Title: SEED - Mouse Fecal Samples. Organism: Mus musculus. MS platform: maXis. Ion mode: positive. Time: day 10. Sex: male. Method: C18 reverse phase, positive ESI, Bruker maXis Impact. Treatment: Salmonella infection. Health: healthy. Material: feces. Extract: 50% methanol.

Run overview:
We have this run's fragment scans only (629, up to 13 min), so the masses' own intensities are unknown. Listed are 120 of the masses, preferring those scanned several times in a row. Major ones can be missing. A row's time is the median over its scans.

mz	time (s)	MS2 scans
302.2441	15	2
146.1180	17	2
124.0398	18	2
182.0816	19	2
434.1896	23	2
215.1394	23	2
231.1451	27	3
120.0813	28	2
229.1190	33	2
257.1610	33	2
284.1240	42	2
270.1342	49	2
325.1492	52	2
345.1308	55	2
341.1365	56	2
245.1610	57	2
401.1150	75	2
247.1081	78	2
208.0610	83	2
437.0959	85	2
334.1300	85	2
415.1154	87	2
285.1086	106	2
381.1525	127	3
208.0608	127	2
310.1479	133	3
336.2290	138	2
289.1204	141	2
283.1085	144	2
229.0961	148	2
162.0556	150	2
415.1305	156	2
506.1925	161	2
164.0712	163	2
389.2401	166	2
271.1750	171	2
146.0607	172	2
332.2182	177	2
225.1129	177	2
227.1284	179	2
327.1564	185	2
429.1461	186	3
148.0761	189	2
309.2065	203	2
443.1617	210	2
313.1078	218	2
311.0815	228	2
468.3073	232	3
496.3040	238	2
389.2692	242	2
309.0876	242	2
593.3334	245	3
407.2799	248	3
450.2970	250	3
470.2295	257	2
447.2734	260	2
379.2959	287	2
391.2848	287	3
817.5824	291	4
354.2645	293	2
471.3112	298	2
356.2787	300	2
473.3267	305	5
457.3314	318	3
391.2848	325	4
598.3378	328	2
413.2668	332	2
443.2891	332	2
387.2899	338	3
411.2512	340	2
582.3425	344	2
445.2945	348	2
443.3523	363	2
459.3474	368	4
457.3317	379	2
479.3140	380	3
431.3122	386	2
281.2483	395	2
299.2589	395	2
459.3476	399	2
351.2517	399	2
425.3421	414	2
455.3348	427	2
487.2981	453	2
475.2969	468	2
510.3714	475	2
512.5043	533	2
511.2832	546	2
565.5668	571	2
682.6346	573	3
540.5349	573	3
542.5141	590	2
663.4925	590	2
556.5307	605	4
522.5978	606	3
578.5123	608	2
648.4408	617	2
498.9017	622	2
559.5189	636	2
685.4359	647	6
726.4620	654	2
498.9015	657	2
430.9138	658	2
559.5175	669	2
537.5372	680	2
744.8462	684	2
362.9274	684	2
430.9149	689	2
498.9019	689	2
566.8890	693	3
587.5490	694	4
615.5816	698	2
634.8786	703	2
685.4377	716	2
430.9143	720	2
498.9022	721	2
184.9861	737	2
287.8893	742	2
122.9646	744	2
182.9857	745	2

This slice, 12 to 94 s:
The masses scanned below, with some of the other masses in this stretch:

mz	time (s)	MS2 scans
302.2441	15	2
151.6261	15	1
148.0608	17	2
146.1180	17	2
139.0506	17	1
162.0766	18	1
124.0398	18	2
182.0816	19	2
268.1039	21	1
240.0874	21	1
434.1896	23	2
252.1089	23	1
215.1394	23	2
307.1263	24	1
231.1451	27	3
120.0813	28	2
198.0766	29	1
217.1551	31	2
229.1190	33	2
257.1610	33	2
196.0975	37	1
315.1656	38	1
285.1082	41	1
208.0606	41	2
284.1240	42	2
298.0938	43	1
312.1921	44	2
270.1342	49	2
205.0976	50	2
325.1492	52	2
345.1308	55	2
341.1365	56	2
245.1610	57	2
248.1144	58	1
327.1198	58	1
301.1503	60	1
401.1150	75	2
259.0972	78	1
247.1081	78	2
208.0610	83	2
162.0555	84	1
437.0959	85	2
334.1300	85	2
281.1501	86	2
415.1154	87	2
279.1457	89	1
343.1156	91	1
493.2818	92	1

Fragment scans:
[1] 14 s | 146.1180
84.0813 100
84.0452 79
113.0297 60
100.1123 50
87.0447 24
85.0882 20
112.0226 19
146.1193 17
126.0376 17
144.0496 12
Composition C7H16NO2+; not identified further. Confidence 1.00. Likely class: Carboxylic acids and derivatives.
Fragment ions: m/z 84.0452 C4H6NO+ | m/z 84.0813 C5H10N+ (loss of C2H6O2) | m/z 87.0447 C4H7O2+ (loss of C3H9N) | m/z 100.1123 C6H14N+ (loss of CH2O2) | m/z 146.1193 C7H16NO2+ (precursor)

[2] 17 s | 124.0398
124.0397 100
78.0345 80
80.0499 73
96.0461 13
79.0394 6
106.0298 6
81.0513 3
Neutral formula C6H5NO2 ([M+H]+); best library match nicotinic acid, SMILES n1cccc(C(=O)O)c1. The isomer Isonicotinic acid (O=C(O)c1ccncc1) fits about as well. Compound class: Organoheterocyclic compounds / Pyridines and derivatives.
Fragment ions: m/z 78.0345 C5H4N+ (loss of CH2O2) | m/z 80.0499 C5H6N+ (loss of CO2) | m/z 106.0298 C6H4NO+ (loss of H2O) | m/z 124.0397 C6H6NO2+ (precursor)

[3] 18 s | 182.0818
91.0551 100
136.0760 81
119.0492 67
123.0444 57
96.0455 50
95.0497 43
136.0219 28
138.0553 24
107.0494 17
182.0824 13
C9H11NO3, [M+H]+: Tyrosine or an isomer (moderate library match). NC(Cc1ccc(O)cc1)C(=O)O.
Fragment ions: m/z 91.0551 C7H7+ (loss of C2H5NO3) | m/z 95.0497 C6H7O+ (loss of C3H5NO2) | m/z 107.0494 C7H7O+ (loss of C2H5NO2) | m/z 119.0492 C8H7O+ (loss of CH5NO2) | m/z 123.0444 C7H7O2+ (loss of C2H5NO) | m/z 136.0760 C8H10NO+ (loss of CH2O2) | m/z 182.0824 C9H12NO3+ (precursor)

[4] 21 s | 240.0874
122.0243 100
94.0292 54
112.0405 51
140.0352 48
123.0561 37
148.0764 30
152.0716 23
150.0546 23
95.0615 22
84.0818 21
Composition C11H14NO5+; not identified further. Confidence 0.94.
Fragment ions: m/z 84.0818 C5H10N+ | m/z 94.0292 C5H4NO+ | m/z 112.0405 C5H6NO2+ | m/z 122.0243 C6H4NO2+ | m/z 140.0352 C6H6NO3+ | m/z 148.0764 C9H10NO+ (loss of C2H4O4) | m/z 150.0546 C8H8NO2+ (loss of C3H6O3) | m/z 152.0716 C8H10NO2+ (loss of C3H4O3)

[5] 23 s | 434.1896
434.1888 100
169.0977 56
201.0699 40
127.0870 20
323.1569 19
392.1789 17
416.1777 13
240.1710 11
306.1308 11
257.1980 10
Likely formula C17H31N5O4S2 ([M+H]+, ion C17H32N5O4S2+). Confidence 0.86. Likely class: Carboxylic acids and derivatives.
Fragment ions: m/z 127.0870 C6H11N2O+ | m/z 169.0977 C8H13N2O2+ | m/z 240.1710 C12H22N3O2+ | m/z 257.1980 C12H25N4O2+ | m/z 306.1308 C12H24N3O2S2+ | m/z 323.1569 C12H27N4O2S2+ | m/z 392.1789 C15H30N5O3S2+ (loss of C2H2O) | m/z 434.1888 C17H32N5O4S2+ (precursor)

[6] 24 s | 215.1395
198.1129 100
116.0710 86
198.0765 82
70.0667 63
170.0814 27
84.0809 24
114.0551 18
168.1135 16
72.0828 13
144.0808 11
Likely formula C10H18N2O3 ([M+H]+, ion C10H19N2O3+). Confidence 0.92. Likely class: Carboxylic acids and derivatives.
Fragment ions: m/z 84.0809 C5H10N+ | m/z 114.0551 C5H8NO2+ | m/z 116.0710 C5H10NO2+ (loss of C5H9NO) | m/z 144.0808 C10H10N+ | m/z 170.0814 C8H12NO3+ (loss of C2H7N) | m/z 198.1129 C10H16NO3+ (loss of NH3)
Candidates for C10H18N2O3 [M+H]+, with the chance of each: 1-(5-aminopentanoyl)pyrrolidine-2-carboxylic acid, NCCCCC(=O)N1CCCC1C(=O)O (in silico) (0.19) | something else (0.81)

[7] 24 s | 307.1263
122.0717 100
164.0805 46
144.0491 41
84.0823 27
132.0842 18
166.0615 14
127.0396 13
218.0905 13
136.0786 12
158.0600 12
By mass alone: 127.0396 C6H7O3+, 122.0717 C6H8N3+.

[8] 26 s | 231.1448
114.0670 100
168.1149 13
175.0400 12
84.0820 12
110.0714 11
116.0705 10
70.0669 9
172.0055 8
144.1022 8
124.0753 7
Ion formula probably C9H19N4O3+. Confidence 0.51.
Fragment ions: m/z 84.0820 C5H10N+ | m/z 110.0714 C5H8N3+ | m/z 114.0670 C4H8N3O+ | m/z 124.0753 C7H10NO+ | m/z 144.1022 C7H14NO2+ (loss of C2H5N3O)

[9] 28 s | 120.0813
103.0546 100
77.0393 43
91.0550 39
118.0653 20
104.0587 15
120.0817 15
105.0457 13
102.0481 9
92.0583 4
Composition C8H10N+; not identified further. Confidence 1.00.
Fragment ions: m/z 77.0393 C6H5+ (loss of C2H5N) | m/z 91.0550 C7H7+ (loss of CH3N) | m/z 103.0546 C8H7+ (loss of NH3) | m/z 120.0817 C8H10N+ (precursor)

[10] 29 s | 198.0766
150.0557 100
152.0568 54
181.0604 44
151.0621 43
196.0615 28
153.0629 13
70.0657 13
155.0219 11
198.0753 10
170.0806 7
Ion formula probably C9H12NO4+. This spectrum alone may not be enough to confirm it.

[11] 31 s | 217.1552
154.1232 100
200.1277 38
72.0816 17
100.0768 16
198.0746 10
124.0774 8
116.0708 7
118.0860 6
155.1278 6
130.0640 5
Likely formula C10H20N2O3 ([M+H]+, ion C10H21N2O3+). Confidence 0.72. Likely class: Carboxylic acids and derivatives. A better scan would help confirm this.
Fragment ions: m/z 72.0816 C4H10N+ | m/z 100.0768 C5H10NO+ | m/z 116.0708 C5H10NO2+ | m/z 118.0860 C5H12NO2+ (loss of C5H9NO) | m/z 154.1232 C9H16NO+ (loss of CH5NO2)

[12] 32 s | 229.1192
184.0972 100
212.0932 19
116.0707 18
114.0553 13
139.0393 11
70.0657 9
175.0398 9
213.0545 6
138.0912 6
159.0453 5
Likely formula C10H16N2O4 ([M+H]+, ion C10H17N2O4+). Confidence 0.91. Likely class: Carboxylic acids and derivatives.
Fragment ions: m/z 70.0657 C4H8N+ | m/z 114.0553 C5H8NO2+ | m/z 116.0707 C5H10NO2+ | m/z 138.0912 C8H12NO+ (loss of C2H5NO3) | m/z 139.0393 C7H7O3+ (loss of C3H10N2O) | m/z 184.0972 C9H14NO3+ (loss of CH3NO) | m/z 212.0932 C10H14NO4+ (loss of NH3)
Candidates for C10H16N2O4 [M+H]+, with the chance of each: NC(=O)CCCC(=O)N1CCCC1C(=O)O (in silico) (0.22) | CC(CC(N)=O)C(=O)N1CCCC1C(=O)O (0.04) | something else (0.74)

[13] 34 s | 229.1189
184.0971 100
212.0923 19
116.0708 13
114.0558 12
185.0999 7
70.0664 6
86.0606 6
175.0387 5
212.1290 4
Likely formula C10H16N2O4 ([M+H]+, ion C10H17N2O4+). Confidence 0.92. Likely class: Carboxylic acids and derivatives.
Fragment ions: m/z 70.0664 C4H8N+ | m/z 86.0606 C4H8NO+ | m/z 114.0558 C5H8NO2+ | m/z 116.0708 C5H10NO2+ | m/z 184.0971 C9H14NO3+ (loss of CH3NO) | m/z 212.0923 C10H14NO4+ (loss of NH3)
Candidates for C10H16N2O4 [M+H]+, with the chance of each: NC(=O)CCCC(=O)N1CCCC1C(=O)O (in silico) (0.22) | CC(CC(N)=O)C(=O)N1CCCC1C(=O)O (0.04) | something else (0.74)

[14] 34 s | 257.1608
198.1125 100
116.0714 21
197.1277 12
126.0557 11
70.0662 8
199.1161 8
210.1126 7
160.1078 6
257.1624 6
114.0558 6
Likely formula C11H20N4O3 ([M+H]+, ion C11H21N4O3+). Confidence 0.72.
Fragment ions: m/z 70.0662 C4H8N+ | m/z 114.0558 C5H8NO2+ | m/z 116.0714 C5H10NO2+ | m/z 126.0557 C6H8NO2+ | m/z 160.1078 C6H14N3O2+ (loss of C5H7NO) | m/z 198.1125 C10H16NO3+ (loss of CH5N3) | m/z 257.1624 C11H21N4O3+ (precursor)
Candidates for C11H20N4O3 [M+H]+, with the chance of each: NC(N)=NCCCCC(=O)N1CCCC1C(=O)O (in silico) (0.17) | something else (0.83)

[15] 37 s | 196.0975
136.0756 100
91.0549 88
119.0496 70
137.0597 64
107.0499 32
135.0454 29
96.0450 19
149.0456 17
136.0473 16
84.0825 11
C10H13NO3, [M+H]+: Tyrosine methyl ester or an isomer (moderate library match). c1cc(CC(N)C(=O)OC)ccc1O. Compound class: Carboxylic acids and derivatives.
Fragment ions: m/z 91.0549 C7H7+ | m/z 107.0499 C7H7O+ (loss of C3H7NO2) | m/z 119.0496 C8H7O+ (loss of C2H7NO2) | m/z 136.0756 C8H10NO+ (loss of C2H4O2) | m/z 137.0597 C8H9O2+ (loss of C2H5NO)

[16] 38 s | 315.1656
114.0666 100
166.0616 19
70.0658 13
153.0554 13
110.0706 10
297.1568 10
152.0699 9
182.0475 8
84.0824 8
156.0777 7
Formula candidates: C13H23N4O5+ 0.42. By mass alone: 114.0666 C4H8N3O+, 70.0658 C4H8N+.

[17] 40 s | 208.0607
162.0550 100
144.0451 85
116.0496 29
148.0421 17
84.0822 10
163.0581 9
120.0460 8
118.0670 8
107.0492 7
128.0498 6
Likely formula C10H9NO4 ([M+H]+, ion C10H10NO4+). Confidence 0.97. Likely class: Indoles and derivatives.
Fragment ions: m/z 107.0492 C7H7O+ | m/z 116.0496 C8H6N+ (loss of C2H4O4) | m/z 128.0498 C9H6N+ (loss of CH4O4) | m/z 144.0451 C9H6NO+ (loss of CH2O2 + H2O) | m/z 162.0550 C9H8NO2+ (loss of CH2O2)
Candidates for C10H9NO4 [M+H]+, with the chance of each: 2-(7-hydroxy-2-oxo-1,3-dihydroindol-3-yl)acetic acid, O=C(O)CC1C(=O)Nc2c(O)cccc21 (0.14) | 2-(6-hydroxy-2-oxo-1,3-dihydroindol-3-yl)acetic acid, O=C(O)CC1C(=O)Nc2cc(O)ccc21 (0.05) | 2-(5-hydroxy-2-oxo-1,3-dihydroindol-3-yl)acetic acid, O=C(O)CC1C(=O)Nc2ccc(O)cc21 (in silico) (0.03) | something else (0.78)

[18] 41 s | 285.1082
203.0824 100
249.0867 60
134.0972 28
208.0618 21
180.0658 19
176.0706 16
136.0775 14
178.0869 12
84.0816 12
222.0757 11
Likely formula C12H16N2O6 ([M+H]+, ion C12H17N2O6+). Confidence 0.76.
Fragment ions: m/z 84.0816 C5H10N+ | m/z 134.0972 C9H12N+ | m/z 176.0706 C10H10NO2+ | m/z 178.0869 C10H12NO2+ | m/z 180.0658 C9H10NO3+ | m/z 203.0824 C11H11N2O2+ | m/z 208.0618 C10H10NO4+ (loss of C2H7NO2) | m/z 249.0867 C12H13N2O4+ (loss of 2 H2O)

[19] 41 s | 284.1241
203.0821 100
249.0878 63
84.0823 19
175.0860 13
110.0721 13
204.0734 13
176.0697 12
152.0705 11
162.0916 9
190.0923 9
Ion formula probably C12H18N3O5+. Confidence 0.56.
Fragment ions: m/z 110.0721 C5H8N3+ | m/z 152.0705 C8H10NO2+ | m/z 162.0916 C10H12NO+ | m/z 203.0821 C11H11N2O2+ | m/z 249.0878 C12H13N2O4+ (loss of H2O + NH3)

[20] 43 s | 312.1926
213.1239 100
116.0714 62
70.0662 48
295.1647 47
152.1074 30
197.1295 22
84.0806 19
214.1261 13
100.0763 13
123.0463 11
Likely formula C15H25N3O4 ([M+H]+, ion C15H26N3O4+). Confidence 0.89.
Fragment ions: m/z 70.0662 C4H8N+ | m/z 84.0806 C5H10N+ | m/z 100.0763 C5H10NO+ | m/z 116.0714 C5H10NO2+ | m/z 152.1074 C9H14NO+ | m/z 197.1295 C10H17N2O2+ | m/z 213.1239 C10H17N2O3+ (loss of C5H9NO)
Candidates for C15H25N3O4 [M+H]+, with the chance of each: Val-pro-pro, CC(C)C(N)C(=O)N1CCCC1C(=O)N1CCCC1C(=O)O (0.47) | Pro-Val-Pro, CC(C)C(NC(=O)C1CCCN1)C(=O)N1CCCC1C(=O)O (0.06) | something else (0.47)

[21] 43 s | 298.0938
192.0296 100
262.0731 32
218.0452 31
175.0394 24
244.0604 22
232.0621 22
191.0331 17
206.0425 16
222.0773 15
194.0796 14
Formula candidates: C13H16NO7+ 0.13. Precursor loses 2 H2O to 262.0731.

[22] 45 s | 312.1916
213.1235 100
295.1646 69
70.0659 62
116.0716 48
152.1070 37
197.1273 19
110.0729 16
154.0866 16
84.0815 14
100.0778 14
[M+H]+ of C15H25N3O4; probably Val-pro-pro, CC(C)C(N)C(=O)N1CCCC1C(=O)N1CCCC1C(=O)O or a near isomer. Confidence 0.78.
Fragment ions: m/z 70.0659 C4H8N+ | m/z 84.0815 C5H10N+ | m/z 116.0716 C5H10NO2+ | m/z 152.1070 C9H14NO+ | m/z 154.0866 C8H12NO2+ | m/z 213.1235 C10H17N2O3+ (loss of C5H9NO)

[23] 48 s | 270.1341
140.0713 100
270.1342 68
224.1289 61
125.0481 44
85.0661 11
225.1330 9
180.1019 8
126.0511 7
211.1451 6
Ion formula probably C13H20NO5+. Confidence 0.53.
Fragment ions: m/z 85.0661 C5H9O+ | m/z 125.0481 C6H7NO2+• | m/z 140.0713 C7H10NO2+ | m/z 180.1019 C10H14NO2+ (loss of C3H6O3) | m/z 224.1289 C12H18NO3+ (loss of CH2O2) | m/z 270.1342 C13H20NO5+ (precursor)

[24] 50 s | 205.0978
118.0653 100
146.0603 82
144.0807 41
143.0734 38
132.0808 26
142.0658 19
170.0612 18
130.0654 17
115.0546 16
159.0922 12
[M+H]+ of Tryptophan (C11H12N2O2); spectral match. NC(Cc1c[nH]c2ccccc12)C(=O)O.
Fragment ions: m/z 115.0546 C9H7+ (loss of C2H6N2O2) | m/z 118.0653 C8H8N+ (loss of C3H5NO2) | m/z 130.0654 C9H8N+ indolylmethyl (quinolinium) | m/z 132.0808 C9H10N+ (loss of C2H3NO2) | m/z 142.0658 C10H8N+ (loss of CH5NO2) | m/z 143.0734 C10H9N+• | m/z 144.0807 C10H10N+ (loss of CH3NO2) | m/z 146.0603 C9H8NO+ (loss of C2H5NO) | m/z 159.0922 C10H11N2+ tryptophan immonium | m/z 170.0612 C11H8NO+ (loss of H2O + NH3)

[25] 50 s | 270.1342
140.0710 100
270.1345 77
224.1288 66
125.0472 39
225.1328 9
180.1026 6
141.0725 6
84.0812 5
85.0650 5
Ion formula probably C13H20NO5+. Confidence 0.53.
Fragment ions: m/z 84.0812 C5H10N+ | m/z 85.0650 C5H9O+ | m/z 125.0472 C6H7NO2+• | m/z 140.0710 C7H10NO2+ | m/z 180.1026 C10H14NO2+ (loss of C3H6O3) | m/z 224.1288 C12H18NO3+ (loss of CH2O2) | m/z 270.1345 C13H20NO5+ (precursor)

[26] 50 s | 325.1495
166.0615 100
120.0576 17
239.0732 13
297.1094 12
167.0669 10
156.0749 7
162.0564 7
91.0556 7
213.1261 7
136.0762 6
By mass alone: 136.0762 C8H10NO+.

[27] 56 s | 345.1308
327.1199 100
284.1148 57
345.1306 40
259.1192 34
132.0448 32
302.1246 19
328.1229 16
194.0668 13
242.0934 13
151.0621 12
Formula candidates: C15H25N2O3S2+ 0.25. Precursor loses H2O to 327.1199, HNCO to 302.1246.

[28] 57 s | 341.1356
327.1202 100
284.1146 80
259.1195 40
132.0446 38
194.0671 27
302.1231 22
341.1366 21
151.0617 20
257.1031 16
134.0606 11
Formula candidates: C15H21N2O7+ 0.67. Top candidate: [M+H]+ of C15H20N2O7. Under C15H21N2O7+: fragments: 327.1202 C14H19N2O7+, 302.1231 C13H20NO7+, 284.1146 C13H18NO6+, 259.1195 C12H19O6+, 257.1031 C12H17O6+, 194.0671 C6H12NO6+, 134.0606 C8H8NO+, 132.0446 C8H6NO+.

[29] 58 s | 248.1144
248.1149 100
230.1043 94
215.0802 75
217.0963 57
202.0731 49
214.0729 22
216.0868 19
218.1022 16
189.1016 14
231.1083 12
Likely formula C11H13N5O2 ([M+H]+, ion C11H14N5O2+). Confidence 0.75.
Fragment ions: m/z 189.1016 C9H11N5+• | m/z 202.0731 C9H8N5O+ (loss of C2H6O) | m/z 214.0729 C10H8N5O+ | m/z 215.0802 C10H9N5O+• | m/z 217.0963 C10H11N5O+• | m/z 230.1043 C11H12N5O+ (loss of H2O) | m/z 248.1149 C11H14N5O2+ (precursor)
Candidates for C11H13N5O2 [M+H]+, with the chance of each: CC(CO)c1cn2c3nc[nH]c3c(=O)n(C)c2n1 (in silico) (0.17) | something else (0.83)

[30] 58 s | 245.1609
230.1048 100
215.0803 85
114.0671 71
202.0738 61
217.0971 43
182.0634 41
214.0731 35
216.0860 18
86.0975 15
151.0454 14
Ion formula probably C10H21N4O3+. A better scan would help confirm this. Much of the strong signal is not assigned to this ion.

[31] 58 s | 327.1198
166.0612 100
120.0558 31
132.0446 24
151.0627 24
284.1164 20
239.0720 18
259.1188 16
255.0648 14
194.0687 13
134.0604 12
By mass alone: 120.0558 C6H6N3+.

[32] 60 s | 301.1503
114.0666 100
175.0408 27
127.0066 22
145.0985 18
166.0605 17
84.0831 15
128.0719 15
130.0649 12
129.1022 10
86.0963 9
By mass alone: 130.0649 C9H8N+, 128.0719 C6H10NO2+, 114.0666 C4H8N3O+, 86.0963 C5H12N+.

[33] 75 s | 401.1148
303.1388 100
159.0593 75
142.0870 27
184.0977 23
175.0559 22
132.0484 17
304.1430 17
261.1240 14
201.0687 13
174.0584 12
[M+H]+ of C13H25N2O8PS; best candidate, uncertain: S-acetylphosphopantotheine, CC(=O)SCCNC(=O)CCNC(=O)C(O)C(C)(C)COP(=O)(O)O. Confidence 0.66. Likely class: Carboxylic acids and derivatives.
Fragment ions: m/z 132.0484 C5H10NOS+ | m/z 142.0870 C7H12NO2+ | m/z 159.0593 C6H11N2OS+ | m/z 174.0584 C7H12NO2S+ | m/z 184.0977 C9H14NO3+ | m/z 201.0687 C9H14O3P+ | m/z 303.1388 C13H23N2O4S+ (loss of H3PO4)
Candidates for C13H25N2O8PS [M+H]+, with the chance of each: S-acetylphosphopantotheine, CC(=O)SCCNC(=O)CCNC(=O)C(O)C(C)(C)COP(=O)(O)O (0.66) | something else (0.34)

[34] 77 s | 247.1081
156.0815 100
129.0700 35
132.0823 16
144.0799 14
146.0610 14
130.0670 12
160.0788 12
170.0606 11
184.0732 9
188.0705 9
Likely formula C13H14N2O3 ([M+H]+, ion C13H15N2O3+). Confidence 0.98.
Fragment ions: m/z 129.0700 C10H9+ | m/z 146.0610 C9H8NO+ | m/z 156.0815 C11H10N+ (loss of C2H5NO3) | m/z 170.0606 C11H8NO+ (loss of C2H7NO2) | m/z 188.0705 C11H10NO2+ (loss of C2H5NO)
Candidates for C13H14N2O3 [M+H]+, with the chance of each: O=C(O)C1Cc2c([nH]c3ccccc23)C(CO)N1 (0.38) | 3-(2-acetyl-1H-indol-3-yl)-2-aminopropanoic acid, CC(=O)c1[nH]c2ccccc2c1CC(N)C(=O)O (0.04) | 3-(3-acetylindol-3-yl)-2-aminopropanoic acid, CC(=O)C1(CC(N)C(=O)O)C=Nc2ccccc21 (0.03) | something else (0.55)

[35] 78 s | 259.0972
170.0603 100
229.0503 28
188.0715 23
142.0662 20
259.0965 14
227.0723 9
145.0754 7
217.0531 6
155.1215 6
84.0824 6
Likely metal adduct ion. Confidence 0.70.

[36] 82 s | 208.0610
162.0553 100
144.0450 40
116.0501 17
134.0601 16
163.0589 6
Composition C10H10NO4+; not identified further. Confidence 1.00.
Fragment ions: m/z 116.0501 C8H6N+ (loss of C2H4O4) | m/z 134.0601 C8H8NO+ (loss of C2H2O3) | m/z 144.0450 C9H6NO+ (loss of CH2O2 + H2O) | m/z 162.0553 C9H8NO2+ (loss of CH2O2)

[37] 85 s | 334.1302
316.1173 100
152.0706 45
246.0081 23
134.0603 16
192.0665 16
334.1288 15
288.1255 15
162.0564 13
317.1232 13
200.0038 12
Precursor loses CH2O2 to 288.1255.

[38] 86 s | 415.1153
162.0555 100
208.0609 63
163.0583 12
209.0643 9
Composition C20H19N2O8+; not identified further. Confidence 0.98.
Fragment ions: m/z 162.0555 C9H8NO2+ | m/z 208.0609 C10H10NO4+

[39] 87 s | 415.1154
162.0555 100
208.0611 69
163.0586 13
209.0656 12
Composition C20H19N2O8+; not identified further. Confidence 0.98.
Fragment ions: m/z 162.0555 C9H8NO2+ | m/z 208.0611 C10H10NO4+

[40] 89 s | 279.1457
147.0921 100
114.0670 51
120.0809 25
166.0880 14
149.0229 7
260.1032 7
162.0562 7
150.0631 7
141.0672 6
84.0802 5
Ion formula probably C13H19N4O3+. Confidence 0.66.
Fragment ions: m/z 84.0802 C5H10N+ | m/z 114.0670 C4H8N3O+ | m/z 120.0809 C8H10N+ | m/z 141.0672 C6H9N2O2+ | m/z 147.0921 C9H11N2+ | m/z 149.0229 C8H5O3+ | m/z 162.0562 C9H8NO2+

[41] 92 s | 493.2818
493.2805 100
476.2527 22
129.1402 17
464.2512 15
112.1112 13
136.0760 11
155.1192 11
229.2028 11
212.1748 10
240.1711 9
Ion formula probably C28H37N4O4+. This spectrum alone may not be enough to confirm it.

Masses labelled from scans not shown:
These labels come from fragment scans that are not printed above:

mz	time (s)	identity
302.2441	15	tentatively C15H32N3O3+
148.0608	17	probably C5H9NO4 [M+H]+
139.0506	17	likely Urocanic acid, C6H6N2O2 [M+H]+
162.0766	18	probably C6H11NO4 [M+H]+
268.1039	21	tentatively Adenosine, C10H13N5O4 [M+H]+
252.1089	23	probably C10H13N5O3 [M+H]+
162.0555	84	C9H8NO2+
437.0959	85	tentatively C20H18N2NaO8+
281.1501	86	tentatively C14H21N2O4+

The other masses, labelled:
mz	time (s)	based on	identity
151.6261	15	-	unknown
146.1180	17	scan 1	C7H16NO2+
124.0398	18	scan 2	putatively nicotinic acid or an isomer, C6H5NO2 [M+H]+
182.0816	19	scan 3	tentatively Tyrosine or an isomer, C9H11NO3 [M+H]+
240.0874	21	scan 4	C11H14NO5+
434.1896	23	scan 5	probably C17H31N5O4S2 [M+H]+
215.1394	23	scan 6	probably C10H18N2O3 [M+H]+
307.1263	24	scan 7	unknown
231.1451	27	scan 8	tentatively C9H19N4O3+
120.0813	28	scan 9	C8H10N+
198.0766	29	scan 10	tentatively C9H12NO4+
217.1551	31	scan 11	probably C10H20N2O3 [M+H]+
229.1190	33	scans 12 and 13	probably C10H16N2O4 [M+H]+
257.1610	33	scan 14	probably C11H20N4O3 [M+H]+
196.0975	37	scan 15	tentatively Tyrosine methyl ester or an isomer, C10H13NO3 [M+H]+
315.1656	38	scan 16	unknown
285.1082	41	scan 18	probably C12H16N2O6 [M+H]+
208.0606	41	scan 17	probably C10H9NO4 [M+H]+
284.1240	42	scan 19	tentatively C12H18N3O5+
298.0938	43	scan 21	unknown
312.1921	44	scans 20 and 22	likely Val-pro-pro or an isomer, C15H25N3O4 [M+H]+
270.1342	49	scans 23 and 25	tentatively C13H20NO5+
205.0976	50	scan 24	putatively Tryptophan, C11H12N2O2 [M+H]+
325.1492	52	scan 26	unknown
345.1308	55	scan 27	unknown
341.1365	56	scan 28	unknown
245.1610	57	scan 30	tentatively C10H21N4O3+ (the spectrum may be mixed)
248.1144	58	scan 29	probably C11H13N5O2 [M+H]+
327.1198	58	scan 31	unknown
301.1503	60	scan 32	unknown
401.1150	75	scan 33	tentatively S-acetylphosphopantotheine, C13H25N2O8PS [M+H]+
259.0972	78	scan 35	probably a metal adduct ion
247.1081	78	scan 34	probably C13H14N2O3 [M+H]+
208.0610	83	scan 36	C10H10NO4+
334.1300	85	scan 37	unknown
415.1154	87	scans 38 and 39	C20H19N2O8+
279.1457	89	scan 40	tentatively C13H19N4O3+
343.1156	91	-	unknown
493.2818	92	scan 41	tentatively C28H37N4O4+